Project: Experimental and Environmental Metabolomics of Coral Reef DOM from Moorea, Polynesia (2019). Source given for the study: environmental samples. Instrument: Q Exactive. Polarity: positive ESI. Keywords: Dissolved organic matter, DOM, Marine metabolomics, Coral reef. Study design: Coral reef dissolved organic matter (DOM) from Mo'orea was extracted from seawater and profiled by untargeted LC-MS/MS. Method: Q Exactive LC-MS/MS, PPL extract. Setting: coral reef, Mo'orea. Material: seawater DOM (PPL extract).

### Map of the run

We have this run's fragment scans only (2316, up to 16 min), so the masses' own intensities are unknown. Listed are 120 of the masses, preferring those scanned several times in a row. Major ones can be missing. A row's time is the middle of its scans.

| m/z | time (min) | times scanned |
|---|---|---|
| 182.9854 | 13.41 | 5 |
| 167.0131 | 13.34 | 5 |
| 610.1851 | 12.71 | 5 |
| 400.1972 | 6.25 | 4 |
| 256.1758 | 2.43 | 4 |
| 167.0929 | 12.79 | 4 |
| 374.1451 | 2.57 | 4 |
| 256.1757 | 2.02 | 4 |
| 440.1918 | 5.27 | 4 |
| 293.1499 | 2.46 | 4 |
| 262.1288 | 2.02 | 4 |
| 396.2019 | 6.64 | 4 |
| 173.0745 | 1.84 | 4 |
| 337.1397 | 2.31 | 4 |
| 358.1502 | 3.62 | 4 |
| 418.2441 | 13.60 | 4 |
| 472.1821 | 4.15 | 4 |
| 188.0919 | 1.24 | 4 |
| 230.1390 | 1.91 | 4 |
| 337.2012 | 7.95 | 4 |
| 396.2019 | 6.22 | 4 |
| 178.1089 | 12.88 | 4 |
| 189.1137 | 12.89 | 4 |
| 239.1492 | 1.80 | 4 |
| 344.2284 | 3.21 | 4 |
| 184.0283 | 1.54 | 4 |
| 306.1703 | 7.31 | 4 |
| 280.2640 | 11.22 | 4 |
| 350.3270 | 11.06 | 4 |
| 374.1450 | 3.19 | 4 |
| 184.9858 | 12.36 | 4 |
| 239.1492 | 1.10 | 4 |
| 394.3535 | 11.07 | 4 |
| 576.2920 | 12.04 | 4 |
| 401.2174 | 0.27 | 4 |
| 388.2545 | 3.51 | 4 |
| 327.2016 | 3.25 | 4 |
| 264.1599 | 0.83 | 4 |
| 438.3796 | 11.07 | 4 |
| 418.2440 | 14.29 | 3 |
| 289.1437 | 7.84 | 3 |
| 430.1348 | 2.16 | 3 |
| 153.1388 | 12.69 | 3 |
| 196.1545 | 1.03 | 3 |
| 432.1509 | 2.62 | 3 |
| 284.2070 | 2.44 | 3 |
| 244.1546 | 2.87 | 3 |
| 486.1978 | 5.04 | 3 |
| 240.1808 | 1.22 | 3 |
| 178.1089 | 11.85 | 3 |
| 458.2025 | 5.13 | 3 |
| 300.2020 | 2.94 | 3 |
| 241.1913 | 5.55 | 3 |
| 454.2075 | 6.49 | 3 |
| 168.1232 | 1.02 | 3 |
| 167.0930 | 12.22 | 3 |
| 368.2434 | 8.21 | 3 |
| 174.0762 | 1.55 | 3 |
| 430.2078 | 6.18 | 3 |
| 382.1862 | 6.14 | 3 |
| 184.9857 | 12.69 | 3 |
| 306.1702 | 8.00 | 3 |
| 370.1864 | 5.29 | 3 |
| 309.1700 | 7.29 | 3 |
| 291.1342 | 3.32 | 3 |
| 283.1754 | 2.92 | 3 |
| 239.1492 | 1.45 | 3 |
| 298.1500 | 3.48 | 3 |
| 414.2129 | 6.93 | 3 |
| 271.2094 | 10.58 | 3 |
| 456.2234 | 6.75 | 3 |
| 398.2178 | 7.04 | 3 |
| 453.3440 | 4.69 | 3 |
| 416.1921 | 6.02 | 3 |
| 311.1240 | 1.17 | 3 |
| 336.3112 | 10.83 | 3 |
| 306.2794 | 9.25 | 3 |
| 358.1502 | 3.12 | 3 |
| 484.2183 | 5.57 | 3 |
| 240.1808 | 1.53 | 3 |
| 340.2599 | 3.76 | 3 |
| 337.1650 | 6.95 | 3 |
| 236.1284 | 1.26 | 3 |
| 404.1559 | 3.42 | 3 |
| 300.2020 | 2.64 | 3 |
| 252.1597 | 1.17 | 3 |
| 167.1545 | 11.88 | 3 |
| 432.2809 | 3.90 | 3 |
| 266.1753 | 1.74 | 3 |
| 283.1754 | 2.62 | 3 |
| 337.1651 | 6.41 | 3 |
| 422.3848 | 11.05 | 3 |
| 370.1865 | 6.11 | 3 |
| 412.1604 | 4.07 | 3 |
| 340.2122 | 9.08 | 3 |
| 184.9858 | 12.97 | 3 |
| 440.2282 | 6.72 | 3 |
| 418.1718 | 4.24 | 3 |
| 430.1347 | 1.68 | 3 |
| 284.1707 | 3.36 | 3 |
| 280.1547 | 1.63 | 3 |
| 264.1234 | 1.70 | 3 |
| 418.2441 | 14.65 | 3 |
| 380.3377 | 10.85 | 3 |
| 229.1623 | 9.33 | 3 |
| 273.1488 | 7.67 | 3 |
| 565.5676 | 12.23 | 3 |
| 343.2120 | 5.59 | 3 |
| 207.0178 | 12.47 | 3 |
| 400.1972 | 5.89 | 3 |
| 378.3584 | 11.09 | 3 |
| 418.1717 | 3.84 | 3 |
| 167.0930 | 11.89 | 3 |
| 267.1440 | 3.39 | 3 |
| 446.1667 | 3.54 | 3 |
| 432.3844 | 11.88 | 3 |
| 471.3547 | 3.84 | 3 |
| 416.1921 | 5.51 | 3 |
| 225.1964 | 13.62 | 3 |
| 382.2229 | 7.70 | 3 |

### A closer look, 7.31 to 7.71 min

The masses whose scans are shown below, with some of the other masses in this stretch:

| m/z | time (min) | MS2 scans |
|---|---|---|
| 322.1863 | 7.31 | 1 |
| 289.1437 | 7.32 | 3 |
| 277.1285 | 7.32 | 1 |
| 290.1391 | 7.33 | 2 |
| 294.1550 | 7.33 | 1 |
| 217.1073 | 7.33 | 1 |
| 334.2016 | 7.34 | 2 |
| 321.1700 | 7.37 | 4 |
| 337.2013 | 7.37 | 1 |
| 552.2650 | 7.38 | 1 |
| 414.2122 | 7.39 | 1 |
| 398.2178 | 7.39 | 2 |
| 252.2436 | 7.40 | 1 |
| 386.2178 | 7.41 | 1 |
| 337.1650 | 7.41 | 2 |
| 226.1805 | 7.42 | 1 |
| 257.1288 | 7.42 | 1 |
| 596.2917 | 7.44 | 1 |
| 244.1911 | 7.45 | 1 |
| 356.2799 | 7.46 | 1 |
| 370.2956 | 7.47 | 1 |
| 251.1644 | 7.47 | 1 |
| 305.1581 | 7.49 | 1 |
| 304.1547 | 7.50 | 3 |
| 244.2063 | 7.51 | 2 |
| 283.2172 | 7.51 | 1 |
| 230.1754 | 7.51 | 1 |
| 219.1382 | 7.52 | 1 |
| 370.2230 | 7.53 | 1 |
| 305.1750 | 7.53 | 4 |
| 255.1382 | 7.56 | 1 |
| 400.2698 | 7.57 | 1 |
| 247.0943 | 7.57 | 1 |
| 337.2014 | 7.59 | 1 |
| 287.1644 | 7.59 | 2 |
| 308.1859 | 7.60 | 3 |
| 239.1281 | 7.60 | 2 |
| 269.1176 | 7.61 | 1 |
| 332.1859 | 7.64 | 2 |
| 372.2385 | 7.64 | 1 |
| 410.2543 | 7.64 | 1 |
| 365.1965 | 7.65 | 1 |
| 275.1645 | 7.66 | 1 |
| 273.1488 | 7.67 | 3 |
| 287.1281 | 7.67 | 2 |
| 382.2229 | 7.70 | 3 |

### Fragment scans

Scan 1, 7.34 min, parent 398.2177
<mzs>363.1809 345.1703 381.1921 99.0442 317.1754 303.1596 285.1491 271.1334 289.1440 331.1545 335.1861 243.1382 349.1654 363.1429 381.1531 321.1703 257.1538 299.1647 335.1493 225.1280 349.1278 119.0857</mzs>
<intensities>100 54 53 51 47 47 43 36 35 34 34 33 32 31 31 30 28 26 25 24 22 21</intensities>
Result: Ion C20H32NO7+, likely [M+NH4]+ of C20H28O7; structure open.
Assigned peaks: 381.1921 = C20H29O7+ (NH3 lost); 363.1809 = C20H27O6+ (H2O + NH3 lost); 349.1654 = C19H25O6+; 345.1703 = C20H25O5+ (2 H2O + NH3 lost); 335.1861 = C19H27O5+ (CH5NO2 lost); 335.1493 = C18H23O6+; 331.1545 = C19H23O5+; 321.1703 = C18H25O5+ (C2H7NO2 lost); 317.1754 = C19H25O4+; 303.1596 = C18H23O4+; 299.1647 = C19H23O3+; 289.1440 = C17H21O4+; 285.1491 = C18H21O3+; 271.1334 = C17H19O3+; 257.1538 = C17H21O2+; 119.0857 = C9H11+; 99.0442 = C5H7O2+

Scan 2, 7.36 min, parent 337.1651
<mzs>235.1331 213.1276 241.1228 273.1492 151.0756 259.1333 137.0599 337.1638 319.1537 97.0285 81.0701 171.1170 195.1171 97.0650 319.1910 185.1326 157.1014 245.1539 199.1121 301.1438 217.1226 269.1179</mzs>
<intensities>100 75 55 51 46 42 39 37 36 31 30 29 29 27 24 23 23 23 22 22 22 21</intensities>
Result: Ion formula C18H25O6+; adduct and structure open.
Assigned peaks: 337.1638 = C18H25O6+ (precursor); 319.1537 = C18H23O5+ (H2O lost); 301.1438 = C18H21O4+ (2 H2O lost); 273.1492 = C17H21O3+ (CH2O2 + H2O lost); 269.1179 = C17H17O3+; 259.1333 = C16H19O3+ (C2H6O3 lost); 245.1539 = C16H21O2+ (C2H4O4 lost); 241.1228 = C16H17O2+; 235.1331 = C14H19O3+; 217.1226 = C14H17O2+; 213.1276 = C15H17O+; 199.1121 = C14H15O+; 195.1171 = C15H15+; 185.1326 = C14H17+; 171.1170 = C13H15+; 157.1014 = C12H13+; 151.0756 = C9H11O2+; 137.0599 = C8H9O2+; 97.0650 = C6H9O+; 97.0285 = C5H5O2+; 81.0701 = C6H9+

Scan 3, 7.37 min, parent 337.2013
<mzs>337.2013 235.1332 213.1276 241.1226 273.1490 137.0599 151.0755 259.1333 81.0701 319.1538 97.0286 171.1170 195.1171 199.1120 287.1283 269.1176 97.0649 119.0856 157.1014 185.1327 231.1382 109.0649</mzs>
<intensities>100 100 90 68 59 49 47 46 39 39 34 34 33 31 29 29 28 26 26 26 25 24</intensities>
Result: Ion formula C19H29O5+; adduct and structure open.
Assigned peaks: 337.2013 = C19H29O5+ (precursor); 273.1490 = C17H21O3+; 259.1333 = C16H19O3+; 241.1226 = C16H17O2+; 235.1332 = C14H19O3+; 231.1382 = C15H19O2+; 185.1327 = C14H17+; 171.1170 = C13H15+; 157.1014 = C12H13+; 151.0755 = C9H11O2+; 137.0599 = C8H9O2+; 119.0856 = C9H11+; 109.0649 = C7H9O+; 97.0649 = C6H9O+; 97.0286 = C5H5O2+; 81.0701 = C6H9+

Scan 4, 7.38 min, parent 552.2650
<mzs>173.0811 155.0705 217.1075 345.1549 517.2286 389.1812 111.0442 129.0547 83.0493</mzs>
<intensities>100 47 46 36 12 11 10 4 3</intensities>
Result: Ion C24H42NO13+, likely [M+NH4]+ of C24H38O13; structure open. Likely class: Carboxylic acids and derivatives.
Structure candidates for C24H38O13 [M+NH4]+, most likely first: O=C(O)CCCCC(=O)OCCOC(=O)CCCCC(=O)OCCOC(=O)CCCCC(=O)OCCO (in silico): 0.08; O=C(O)CCCCC(=O)OCCOCCOC(=O)CCCCC(=O)OCCOC(=O)CCCCC(=O)O (in silico): 0.03; not listed: 0.89
Assigned peaks: 517.2286 = C24H37O12+ (H2O + NH3 lost); 389.1812 = C18H29O9+; 345.1549 = C16H25O8+; 217.1075 = C10H17O5+; 173.0811 = C8H13O4+; 155.0705 = C8H11O3+; 111.0442 = C6H7O2+

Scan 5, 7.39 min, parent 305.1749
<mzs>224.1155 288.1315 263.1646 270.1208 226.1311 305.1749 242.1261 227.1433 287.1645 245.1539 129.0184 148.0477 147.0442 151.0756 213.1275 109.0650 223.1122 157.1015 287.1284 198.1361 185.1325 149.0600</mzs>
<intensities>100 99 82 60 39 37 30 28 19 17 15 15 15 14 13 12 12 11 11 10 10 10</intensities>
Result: Ion formula C18H25O4+; adduct and structure open. A better scan would help confirm this. Much of the strong signal is not assigned to this ion.

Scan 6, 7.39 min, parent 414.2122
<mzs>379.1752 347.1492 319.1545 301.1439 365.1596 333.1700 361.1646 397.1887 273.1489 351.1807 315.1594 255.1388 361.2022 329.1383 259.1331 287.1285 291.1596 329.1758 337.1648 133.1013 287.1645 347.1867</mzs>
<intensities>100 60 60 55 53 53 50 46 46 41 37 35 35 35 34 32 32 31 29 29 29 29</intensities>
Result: Ion C20H32NO8+, likely [M+NH4]+ of C20H28O8; structure open.
Assigned peaks: 379.1752 = C20H27O7+ (H2O + NH3 lost); 365.1596 = C19H25O7+; 361.1646 = C20H25O6+ (2 H2O + NH3 lost); 351.1807 = C19H27O6+ (CH5NO2 lost); 347.1492 = C19H23O6+; 337.1648 = C18H25O6+ (C2H7NO2 lost); 333.1700 = C19H25O5+; 329.1383 = C19H21O5+; 319.1545 = C18H23O5+; 315.1594 = C19H23O4+; 301.1439 = C18H21O4+; 291.1596 = C17H23O4+; 287.1645 = C18H23O3+; 287.1285 = C17H19O4+; 273.1489 = C17H21O3+; 255.1388 = C17H19O2+; 133.1013 = C10H13+

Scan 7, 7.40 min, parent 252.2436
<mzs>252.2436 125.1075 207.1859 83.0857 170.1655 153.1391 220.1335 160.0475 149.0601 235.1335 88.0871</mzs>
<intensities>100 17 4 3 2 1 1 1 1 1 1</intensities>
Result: Tentatively 2,3-dicyclohexyl-1,1-dimethylguanidine, CN(C)C(=NC1CCCCC1)NC1CCCCC1 (C15H29N3, [M+H]+). Likely class: Organonitrogen compounds.
Structure candidates for C15H29N3 [M+H]+, most likely first: 2,3-dicyclohexyl-1,1-dimethylguanidine, CN(C)C(=NC1CCCCC1)NC1CCCCC1: 0.51; not listed: 0.49
Assigned peaks: 252.2436 = C15H30N3+ (precursor); 207.1859 = C13H23N2+ (C2H7N lost); 170.1655 = C9H20N3+ (C6H10 lost); 153.1391 = C9H17N2+ (C6H13N lost); 125.1075 = C7H13N2+; 83.0857 = C6H11+

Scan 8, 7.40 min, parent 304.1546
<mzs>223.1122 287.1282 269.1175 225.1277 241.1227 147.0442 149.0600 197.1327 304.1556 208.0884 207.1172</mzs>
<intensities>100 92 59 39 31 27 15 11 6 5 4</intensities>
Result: Ion C17H22NO4+, likely [M+NH4]+ of C17H18O4; structure open.
Assigned peaks: 304.1556 = C17H22NO4+ (precursor); 287.1282 = C17H19O4+ (NH3 lost); 269.1175 = C17H17O3+ (H2O + NH3 lost); 241.1227 = C16H17O2+ (CH5NO2 lost); 225.1277 = C16H17O+ (CH5NO3 lost); 223.1122 = C16H15O+; 197.1327 = C15H17+; 149.0600 = C9H9O2+; 147.0442 = C9H7O2+

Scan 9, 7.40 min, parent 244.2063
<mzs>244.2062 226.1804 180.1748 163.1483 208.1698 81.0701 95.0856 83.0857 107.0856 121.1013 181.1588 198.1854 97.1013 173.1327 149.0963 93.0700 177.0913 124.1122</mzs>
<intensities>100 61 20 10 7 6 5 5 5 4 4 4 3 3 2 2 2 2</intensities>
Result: Ion formula C17H26N+; adduct and structure open. A better scan would help confirm this.

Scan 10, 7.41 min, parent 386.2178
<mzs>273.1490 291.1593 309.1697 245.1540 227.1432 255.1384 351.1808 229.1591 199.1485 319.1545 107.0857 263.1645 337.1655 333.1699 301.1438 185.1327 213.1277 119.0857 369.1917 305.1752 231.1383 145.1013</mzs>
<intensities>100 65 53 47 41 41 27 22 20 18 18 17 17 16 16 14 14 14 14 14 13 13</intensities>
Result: Ion C19H32NO7+, likely [M+NH4]+ of C19H28O7; structure open.
Assigned peaks: 369.1917 = C19H29O7+ (NH3 lost); 351.1808 = C19H27O6+ (H2O + NH3 lost); 337.1655 = C18H25O6+; 333.1699 = C19H25O5+ (2 H2O + NH3 lost); 319.1545 = C18H23O5+; 309.1697 = C17H25O5+ (C2H7NO2 lost); 305.1752 = C18H25O4+; 301.1438 = C18H21O4+; 291.1593 = C17H23O4+; 273.1490 = C17H21O3+; 263.1645 = C16H23O3+; 255.1384 = C17H19O2+; 245.1540 = C16H21O2+; 229.1591 = C16H21O+; 227.1432 = C16H19O+; 199.1485 = C15H19+; 185.1327 = C14H17+; 145.1013 = C11H13+; 119.0857 = C9H11+; 107.0857 = C8H11+

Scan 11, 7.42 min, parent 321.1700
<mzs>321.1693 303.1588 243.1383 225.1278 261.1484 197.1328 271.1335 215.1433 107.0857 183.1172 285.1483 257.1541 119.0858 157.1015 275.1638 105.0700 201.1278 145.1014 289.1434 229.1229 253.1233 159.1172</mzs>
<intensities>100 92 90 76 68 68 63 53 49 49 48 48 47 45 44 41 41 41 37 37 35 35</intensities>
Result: Ion formula C18H25O5+; adduct and structure open.
Assigned peaks: 321.1693 = C18H25O5+ (precursor); 303.1588 = C18H23O4+ (H2O lost); 289.1434 = C17H21O4+ (CH4O lost); 285.1483 = C18H21O3+ (2 H2O lost); 275.1638 = C17H23O3+ (CH2O2 lost); 271.1335 = C17H19O3+; 261.1484 = C16H21O3+ (C2H4O2 lost); 257.1541 = C17H21O2+ (CH2O2 + H2O lost); 253.1233 = C17H17O2+; 243.1383 = C16H19O2+ (C2H6O3 lost); 229.1229 = C15H17O2+ (C3H8O3 lost); 225.1278 = C16H17O+; 215.1433 = C15H19O+; 201.1278 = C14H17O+; 197.1328 = C15H17+; 183.1172 = C14H15+; 159.1172 = C12H15+; 157.1015 = C12H13+; 145.1014 = C11H13+; 119.0858 = C9H11+; 107.0857 = C8H11+; 105.0700 = C8H9+

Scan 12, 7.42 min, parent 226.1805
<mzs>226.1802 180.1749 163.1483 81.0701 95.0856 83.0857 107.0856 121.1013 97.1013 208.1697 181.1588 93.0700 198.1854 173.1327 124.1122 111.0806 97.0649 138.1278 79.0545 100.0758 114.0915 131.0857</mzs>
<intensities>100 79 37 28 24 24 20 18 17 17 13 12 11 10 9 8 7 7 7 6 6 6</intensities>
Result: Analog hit: Brassylic acid | O=C(O)CCCCCCCCCCCC(=O)O | [M+H-H2O]+ | delta -0.9840 | +HN -O. That gives C13H24NO2+. Suggests O replaced by NH (such as acid to amide). Treat the relationship as a lead only.
Assigned peaks: 226.1802 = C13H24NO2+ (precursor); 208.1697 = C13H22NO+ (H2O lost); 181.1588 = C12H21O+ (CH3NO lost); 180.1749 = C12H22N+ (CH2O2 lost); 173.1327 = C13H17+ (2 H2O + NH3 lost); 163.1483 = C12H19+ (CH5NO2 lost); 138.1278 = C9H16N+ (C4H8O2 lost); 131.0857 = C10H11+; 124.1122 = C8H14N+; 121.1013 = C9H13+; 114.0915 = C6H12NO+; 111.0806 = C7H11O+; 107.0856 = C8H11+; 100.0758 = C5H10NO+; 97.1013 = C7H13+; 97.0649 = C6H9O+; 95.0856 = C7H11+; 93.0700 = C7H9+; 83.0857 = C6H11+; 81.0701 = C6H9+; 79.0545 = C6H7+

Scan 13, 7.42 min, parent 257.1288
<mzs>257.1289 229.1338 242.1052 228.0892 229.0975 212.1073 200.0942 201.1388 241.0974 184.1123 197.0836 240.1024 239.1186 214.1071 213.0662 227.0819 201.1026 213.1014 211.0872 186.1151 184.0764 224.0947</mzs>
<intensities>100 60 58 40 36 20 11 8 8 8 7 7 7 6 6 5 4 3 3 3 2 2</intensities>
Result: Ion formula C15H17N2O2+; adduct and structure open.
Assigned peaks: 257.1289 = C15H17N2O2+ (precursor); 242.1052 = C14H14N2O2+•; 241.0974 = C14H13N2O2+ (CH4 lost); 240.1024 = C15H14NO2+ (NH3 lost); 239.1186 = C15H15N2O+ (H2O lost); 229.1338 = C14H17N2O+ (CO lost); 229.0975 = C13H13N2O2+ (C2H4 lost); 228.0892 = C13H12N2O2+•; 227.0819 = C13H11N2O2+ (C2H6 lost); 213.0662 = C12H9N2O2+ (C3H8 lost); 212.1073 = C14H14NO+ (CH3NO lost); 211.0872 = C13H11N2O+ (C2H6O lost); 201.1388 = C13H17N2+ (C2O2 lost); 201.1026 = C12H13N2O+ (C3H4O lost); 200.0942 = C12H12N2O+•; 197.0836 = C13H11NO+•; 184.1123 = C13H14N+ (C2H3NO2 lost)

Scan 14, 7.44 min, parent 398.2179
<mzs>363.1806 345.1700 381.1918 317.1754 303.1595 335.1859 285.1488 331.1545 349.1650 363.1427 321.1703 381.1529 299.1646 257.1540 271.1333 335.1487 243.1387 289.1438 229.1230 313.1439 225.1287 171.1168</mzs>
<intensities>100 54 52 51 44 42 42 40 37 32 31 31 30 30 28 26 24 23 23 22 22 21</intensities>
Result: Ion C20H32NO7+, likely [M+NH4]+ of C20H28O7; structure open.
Assigned peaks: 381.1918 = C20H29O7+ (NH3 lost); 363.1806 = C20H27O6+ (H2O + NH3 lost); 349.1650 = C19H25O6+; 345.1700 = C20H25O5+ (2 H2O + NH3 lost); 335.1859 = C19H27O5+ (CH5NO2 lost); 335.1487 = C18H23O6+; 331.1545 = C19H23O5+; 321.1703 = C18H25O5+ (C2H7NO2 lost); 317.1754 = C19H25O4+; 313.1439 = C19H21O4+; 303.1595 = C18H23O4+; 299.1646 = C19H23O3+; 289.1438 = C17H21O4+; 285.1488 = C18H21O3+; 271.1333 = C17H19O3+; 257.1540 = C17H21O2+; 171.1168 = C13H15+

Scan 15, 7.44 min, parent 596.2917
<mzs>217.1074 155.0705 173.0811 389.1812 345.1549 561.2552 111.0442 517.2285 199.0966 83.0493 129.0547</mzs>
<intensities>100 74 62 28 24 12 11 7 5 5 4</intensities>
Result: Ion C26H46NO14+, likely [M+NH4]+ of C26H42O14; structure open. Likely class: Carboxylic acids and derivatives.
Structure candidates for C26H42O14 [M+NH4]+, most likely first: O=C(O)CCCCC(=O)OCCOCCOC(=O)CCCCC(=O)OCCOCCOC(=O)CCCCC(=O)O (in silico): 0.19; not listed: 0.81
Assigned peaks: 561.2552 = C26H41O13+ (H2O + NH3 lost); 517.2285 = C24H37O12+; 389.1812 = C18H29O9+; 345.1549 = C16H25O8+; 217.1074 = C10H17O5+; 199.0966 = C10H15O4+; 173.0811 = C8H13O4+; 155.0705 = C8H11O3+; 111.0442 = C6H7O2+; 83.0493 = C5H7O+

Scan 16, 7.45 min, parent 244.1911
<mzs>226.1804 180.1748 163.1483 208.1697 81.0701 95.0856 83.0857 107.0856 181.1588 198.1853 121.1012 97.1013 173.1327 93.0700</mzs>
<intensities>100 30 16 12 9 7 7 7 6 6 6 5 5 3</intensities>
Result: Ion C13H26NO3+, likely [M+H]+ of C13H25NO3; structure open. Likely class: Fatty Acyls.
Structure candidates for C13H25NO3 [M+H]+, most likely first: 13-amino-13-oxotridecanoic acid, NC(=O)CCCCCCCCCCCC(=O)O (in silico): 0.21; not listed: 0.79
Assigned peaks: 226.1804 = C13H24NO2+ (H2O lost); 208.1697 = C13H22NO+ (2 H2O lost); 198.1853 = C12H24NO+ (CH2O2 lost); 181.1588 = C12H21O+ (CH5NO2 lost); 180.1748 = C12H22N+ (CH2O2 + H2O lost); 173.1327 = C13H17+; 163.1483 = C12H19+; 121.1012 = C9H13+; 107.0856 = C8H11+; 97.1013 = C7H13+; 95.0856 = C7H11+; 83.0857 = C6H11+; 81.0701 = C6H9+

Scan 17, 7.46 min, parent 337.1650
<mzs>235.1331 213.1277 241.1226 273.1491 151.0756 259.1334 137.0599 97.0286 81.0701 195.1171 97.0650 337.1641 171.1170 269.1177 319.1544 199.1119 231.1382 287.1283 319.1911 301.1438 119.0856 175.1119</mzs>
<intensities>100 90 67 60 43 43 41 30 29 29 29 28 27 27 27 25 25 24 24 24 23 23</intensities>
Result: Ion formula C18H25O6+; adduct and structure open.
Assigned peaks: 337.1641 = C18H25O6+ (precursor); 319.1544 = C18H23O5+ (H2O lost); 301.1438 = C18H21O4+ (2 H2O lost); 287.1283 = C17H19O4+; 273.1491 = C17H21O3+ (CH2O2 + H2O lost); 269.1177 = C17H17O3+; 259.1334 = C16H19O3+ (C2H6O3 lost); 241.1226 = C16H17O2+; 235.1331 = C14H19O3+; 231.1382 = C15H19O2+; 213.1277 = C15H17O+; 199.1119 = C14H15O+; 195.1171 = C15H15+; 175.1119 = C12H15O+; 171.1170 = C13H15+; 151.0756 = C9H11O2+; 137.0599 = C8H9O2+; 119.0856 = C9H11+; 97.0650 = C6H9O+; 97.0286 = C5H5O2+; 81.0701 = C6H9+

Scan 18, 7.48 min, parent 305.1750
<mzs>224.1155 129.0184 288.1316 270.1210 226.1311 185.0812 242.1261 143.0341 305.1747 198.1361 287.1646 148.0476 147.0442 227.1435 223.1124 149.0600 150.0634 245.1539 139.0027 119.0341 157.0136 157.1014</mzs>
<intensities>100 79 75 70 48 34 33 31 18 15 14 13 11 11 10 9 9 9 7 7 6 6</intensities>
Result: Ion formula C18H25O4+; adduct and structure open. A better scan would help confirm this. Much of the strong signal is not assigned to this ion.

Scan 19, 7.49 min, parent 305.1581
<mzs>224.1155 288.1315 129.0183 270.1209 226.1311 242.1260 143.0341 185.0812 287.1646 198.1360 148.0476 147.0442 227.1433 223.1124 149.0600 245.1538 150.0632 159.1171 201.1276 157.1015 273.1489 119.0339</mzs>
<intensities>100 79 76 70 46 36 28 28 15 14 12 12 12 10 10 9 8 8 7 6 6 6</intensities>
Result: Ion formula C17H22NO4+; adduct and structure open. The selected precursor is its M+1 isotope peak.

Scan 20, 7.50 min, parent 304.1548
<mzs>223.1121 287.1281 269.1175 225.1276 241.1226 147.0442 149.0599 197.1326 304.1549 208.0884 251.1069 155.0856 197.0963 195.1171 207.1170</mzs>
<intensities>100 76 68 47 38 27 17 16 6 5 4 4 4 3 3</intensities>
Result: Ion C17H22NO4+, likely [M+NH4]+ of C17H18O4; structure open.
Assigned peaks: 304.1549 = C17H22NO4+ (precursor); 287.1281 = C17H19O4+ (NH3 lost); 269.1175 = C17H17O3+ (H2O + NH3 lost); 251.1069 = C17H15O2+ (2 H2O + NH3 lost); 241.1226 = C16H17O2+ (CH5NO2 lost); 225.1276 = C16H17O+ (CH5NO3 lost); 223.1121 = C16H15O+; 197.1326 = C15H17+; 149.0599 = C9H9O2+; 147.0442 = C9H7O2+

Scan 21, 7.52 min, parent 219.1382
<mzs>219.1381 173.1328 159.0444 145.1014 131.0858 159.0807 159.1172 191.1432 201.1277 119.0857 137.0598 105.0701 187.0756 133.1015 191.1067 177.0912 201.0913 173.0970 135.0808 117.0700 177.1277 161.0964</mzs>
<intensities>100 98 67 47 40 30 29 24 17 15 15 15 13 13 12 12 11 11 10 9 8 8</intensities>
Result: Ion formula C14H19O2+; adduct and structure open.
Assigned peaks: 219.1381 = C14H19O2+ (precursor); 201.1277 = C14H17O+ (H2O lost); 191.1432 = C13H19O+ (CO lost); 191.1067 = C12H15O2+ (C2H4 lost); 177.1277 = C12H17O+ (C2H2O lost); 177.0912 = C11H13O2+ (C3H6 lost); 173.1328 = C13H17+ (CH2O2 lost); 173.0970 = C12H13O+ (C2H6O lost); 161.0964 = C11H13O+ (C3H6O lost); 159.1172 = C12H15+ (C2H4O2 lost); 159.0807 = C11H11O+ (C3H8O lost); 145.1014 = C11H13+ (C3H6O2 lost); 137.0598 = C8H9O2+ (C6H10 lost); 135.0808 = C9H11O+ (C5H8O lost); 133.1015 = C10H13+ (C4H6O2 lost); 131.0858 = C10H11+ (C4H8O2 lost); 119.0857 = C9H11+; 117.0700 = C9H9+; 105.0701 = C8H9+

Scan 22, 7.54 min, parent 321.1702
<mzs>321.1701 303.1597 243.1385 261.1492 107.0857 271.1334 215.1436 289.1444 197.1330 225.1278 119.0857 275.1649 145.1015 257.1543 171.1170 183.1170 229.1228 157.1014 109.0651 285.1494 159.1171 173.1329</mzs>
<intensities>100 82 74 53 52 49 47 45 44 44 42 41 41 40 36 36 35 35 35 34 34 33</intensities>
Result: Ion C18H25O5+, likely [M+H]+ of C18H24O5; structure open.
Assigned peaks: 321.1701 = C18H25O5+ (precursor); 303.1597 = C18H23O4+ (H2O lost); 289.1444 = C17H21O4+ (CH4O lost); 285.1494 = C18H21O3+ (2 H2O lost); 275.1649 = C17H23O3+ (CH2O2 lost); 271.1334 = C17H19O3+; 261.1492 = C16H21O3+ (C2H4O2 lost); 257.1543 = C17H21O2+ (CH2O2 + H2O lost); 243.1385 = C16H19O2+ (C2H6O3 lost); 229.1228 = C15H17O2+ (C3H8O3 lost); 225.1278 = C16H17O+; 215.1436 = C15H19O+; 197.1330 = C15H17+; 183.1170 = C14H15+; 173.1329 = C13H17+; 171.1170 = C13H15+; 159.1171 = C12H15+; 157.1014 = C12H13+; 145.1015 = C11H13+; 119.0857 = C9H11+; 109.0651 = C7H9O+; 107.0857 = C8H11+

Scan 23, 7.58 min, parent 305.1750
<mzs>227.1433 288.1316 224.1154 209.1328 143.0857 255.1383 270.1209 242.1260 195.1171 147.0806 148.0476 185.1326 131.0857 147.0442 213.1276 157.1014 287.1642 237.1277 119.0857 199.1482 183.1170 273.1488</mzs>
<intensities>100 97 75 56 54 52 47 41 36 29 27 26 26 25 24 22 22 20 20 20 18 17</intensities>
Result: Ion formula C18H25O4+; adduct and structure open. A better scan would help confirm this.
Assigned peaks: 287.1642 = C18H23O3+ (H2O lost); 273.1488 = C17H21O3+ (CH4O lost); 255.1383 = C17H19O2+; 237.1277 = C17H17O+; 227.1433 = C16H19O+ (C2H6O3 lost); 213.1276 = C15H17O+ (C3H8O3 lost); 209.1328 = C16H17+; 199.1482 = C15H19+; 195.1171 = C15H15+; 185.1326 = C14H17+; 183.1170 = C14H15+; 157.1014 = C12H13+; 147.0806 = C10H11O+; 147.0442 = C9H7O2+; 143.0857 = C11H11+; 131.0857 = C10H11+; 119.0857 = C9H11+

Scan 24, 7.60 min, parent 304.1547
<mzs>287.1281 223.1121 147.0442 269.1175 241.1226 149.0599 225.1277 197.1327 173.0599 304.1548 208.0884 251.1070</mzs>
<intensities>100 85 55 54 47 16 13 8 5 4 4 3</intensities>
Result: Ion C17H22NO4+, likely [M+NH4]+ of C17H18O4; structure open.
Assigned peaks: 304.1548 = C17H22NO4+ (precursor); 287.1281 = C17H19O4+ (NH3 lost); 269.1175 = C17H17O3+ (H2O + NH3 lost); 241.1226 = C16H17O2+ (CH5NO2 lost); 225.1277 = C16H17O+ (CH5NO3 lost); 223.1121 = C16H15O+; 197.1327 = C15H17+; 173.0599 = C11H9O2+; 149.0599 = C9H9O2+; 147.0442 = C9H7O2+

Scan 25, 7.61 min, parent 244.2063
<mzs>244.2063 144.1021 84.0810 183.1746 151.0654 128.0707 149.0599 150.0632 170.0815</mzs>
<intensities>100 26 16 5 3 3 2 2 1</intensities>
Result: Fragments with one fitting formula: 84.0810 C5H10N+. Possible markers: 84.0810 (lysine or pipecolate immonium).

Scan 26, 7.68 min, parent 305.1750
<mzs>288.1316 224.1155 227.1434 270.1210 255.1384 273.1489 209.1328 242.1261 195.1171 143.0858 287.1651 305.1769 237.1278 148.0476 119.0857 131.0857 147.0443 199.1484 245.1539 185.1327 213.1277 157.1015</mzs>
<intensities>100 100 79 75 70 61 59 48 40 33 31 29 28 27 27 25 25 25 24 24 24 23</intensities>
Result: Ion formula C18H25O4+; adduct and structure open. A better scan would help confirm this.
Structure candidates for C18H24O4 [M+H]+, most likely first: C=C1CCC(C2CC(=O)OC2=O)C(=O)CCC2C1CC2(C)C: 0.07; CC1=CC(=O)C(C)(CCC(=O)O)C2C3CC4CC12CC4(C)O3: 0.03; not listed: 0.90
Assigned peaks: 305.1769 = C18H25O4+ (precursor); 287.1651 = C18H23O3+ (H2O lost); 273.1489 = C17H21O3+ (CH4O lost); 255.1384 = C17H19O2+; 245.1539 = C16H21O2+ (C2H4O2 lost); 237.1278 = C17H17O+; 227.1434 = C16H19O+ (C2H6O3 lost); 213.1277 = C15H17O+ (C3H8O3 lost); 209.1328 = C16H17+; 199.1484 = C15H19+; 195.1171 = C15H15+; 185.1327 = C14H17+; 157.1015 = C12H13+; 147.0443 = C9H7O2+; 143.0858 = C11H11+; 131.0857 = C10H11+; 119.0857 = C9H11+

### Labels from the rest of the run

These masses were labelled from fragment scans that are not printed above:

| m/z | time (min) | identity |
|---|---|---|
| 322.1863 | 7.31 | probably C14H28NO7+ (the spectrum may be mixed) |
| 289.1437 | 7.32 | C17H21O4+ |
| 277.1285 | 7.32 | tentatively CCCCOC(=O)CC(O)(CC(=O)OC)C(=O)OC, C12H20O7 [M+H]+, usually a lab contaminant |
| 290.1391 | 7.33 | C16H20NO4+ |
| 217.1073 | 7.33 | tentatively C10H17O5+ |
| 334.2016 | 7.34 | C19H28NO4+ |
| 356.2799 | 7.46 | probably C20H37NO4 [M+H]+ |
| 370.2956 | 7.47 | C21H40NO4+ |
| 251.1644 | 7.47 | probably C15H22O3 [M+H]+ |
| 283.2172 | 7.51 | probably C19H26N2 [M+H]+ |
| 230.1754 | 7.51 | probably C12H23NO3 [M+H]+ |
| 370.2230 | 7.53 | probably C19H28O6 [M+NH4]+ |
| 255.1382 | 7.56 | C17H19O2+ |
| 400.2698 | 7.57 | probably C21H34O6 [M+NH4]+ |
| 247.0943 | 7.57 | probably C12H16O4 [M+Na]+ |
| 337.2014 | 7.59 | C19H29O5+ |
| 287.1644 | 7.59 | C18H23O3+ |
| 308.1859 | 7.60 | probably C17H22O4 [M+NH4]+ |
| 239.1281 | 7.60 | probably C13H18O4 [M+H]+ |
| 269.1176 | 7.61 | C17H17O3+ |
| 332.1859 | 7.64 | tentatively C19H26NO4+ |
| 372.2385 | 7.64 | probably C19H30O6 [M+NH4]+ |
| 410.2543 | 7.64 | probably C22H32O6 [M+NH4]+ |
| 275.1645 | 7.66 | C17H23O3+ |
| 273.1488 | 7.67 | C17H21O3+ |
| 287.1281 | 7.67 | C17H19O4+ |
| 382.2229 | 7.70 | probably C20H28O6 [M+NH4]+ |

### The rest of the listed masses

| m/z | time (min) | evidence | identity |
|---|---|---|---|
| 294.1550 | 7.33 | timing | probably [M+NH4]+ of the molecule that gives 277.1285 (tentatively CCCCOC(=O)CC(O)(CC(=O)OC)C(=O)OC), usually a lab contaminant |
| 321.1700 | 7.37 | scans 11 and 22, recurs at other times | probably C18H24O5 [M+H]+ (perhaps background, or a peak's tail) |
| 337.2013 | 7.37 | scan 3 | C19H29O5+ |
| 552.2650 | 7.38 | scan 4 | probably C24H38O13 [M+NH4]+ |
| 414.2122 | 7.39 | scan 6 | probably C20H28O8 [M+NH4]+ |
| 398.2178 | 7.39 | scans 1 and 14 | probably C20H28O7 [M+NH4]+ |
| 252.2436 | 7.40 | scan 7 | tentatively 2,3-dicyclohexyl-1,1-dimethylguanidine, C15H29N3 [M+H]+, usually a lab contaminant |
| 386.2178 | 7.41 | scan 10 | probably C19H28O7 [M+NH4]+ |
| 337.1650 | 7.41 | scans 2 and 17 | C18H25O6+ |
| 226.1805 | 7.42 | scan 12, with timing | probably [M+H-H2O]+ of the molecule that gives 244.1911 (C13H25NO3) |
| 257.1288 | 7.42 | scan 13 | C15H17N2O2+ |
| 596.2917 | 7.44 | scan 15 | probably C26H42O14 [M+NH4]+ |
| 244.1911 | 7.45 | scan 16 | probably C13H25NO3 [M+H]+ |
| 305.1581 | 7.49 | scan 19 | perhaps an isotope peak of C17H22NO4+ |
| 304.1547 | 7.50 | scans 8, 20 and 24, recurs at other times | probably C17H18O4 [M+NH4]+ (perhaps background, or a peak's tail) |
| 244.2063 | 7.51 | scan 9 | probably C17H26N+ |
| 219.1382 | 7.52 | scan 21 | C14H19O2+ |
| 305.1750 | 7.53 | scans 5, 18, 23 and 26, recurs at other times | probably C18H25O4+ (the spectrum may be mixed) (perhaps background, or a peak's tail) |
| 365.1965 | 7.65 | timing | probably [M+H]+ of the molecule that gives 382.2229 (C20H28O6) |

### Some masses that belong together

- At 7.32 min, 2 masses probably come from one molecule, tentatively CCCCOC(=O)CC(O)(CC(=O)OC)C(=O)OC (C12H20O7), usually a lab contaminant: 277.1285 [M+H]+ and 294.1550 [M+NH4]+.
- At 7.45 min, 2 masses probably come from one molecule, C13H25NO3: 244.1911 [M+H]+ and 226.1805 [M+H-H2O]+.
- At 7.70 min, 2 masses probably come from one molecule, C20H28O6: 382.2229 [M+NH4]+ and 365.1965 [M+H]+.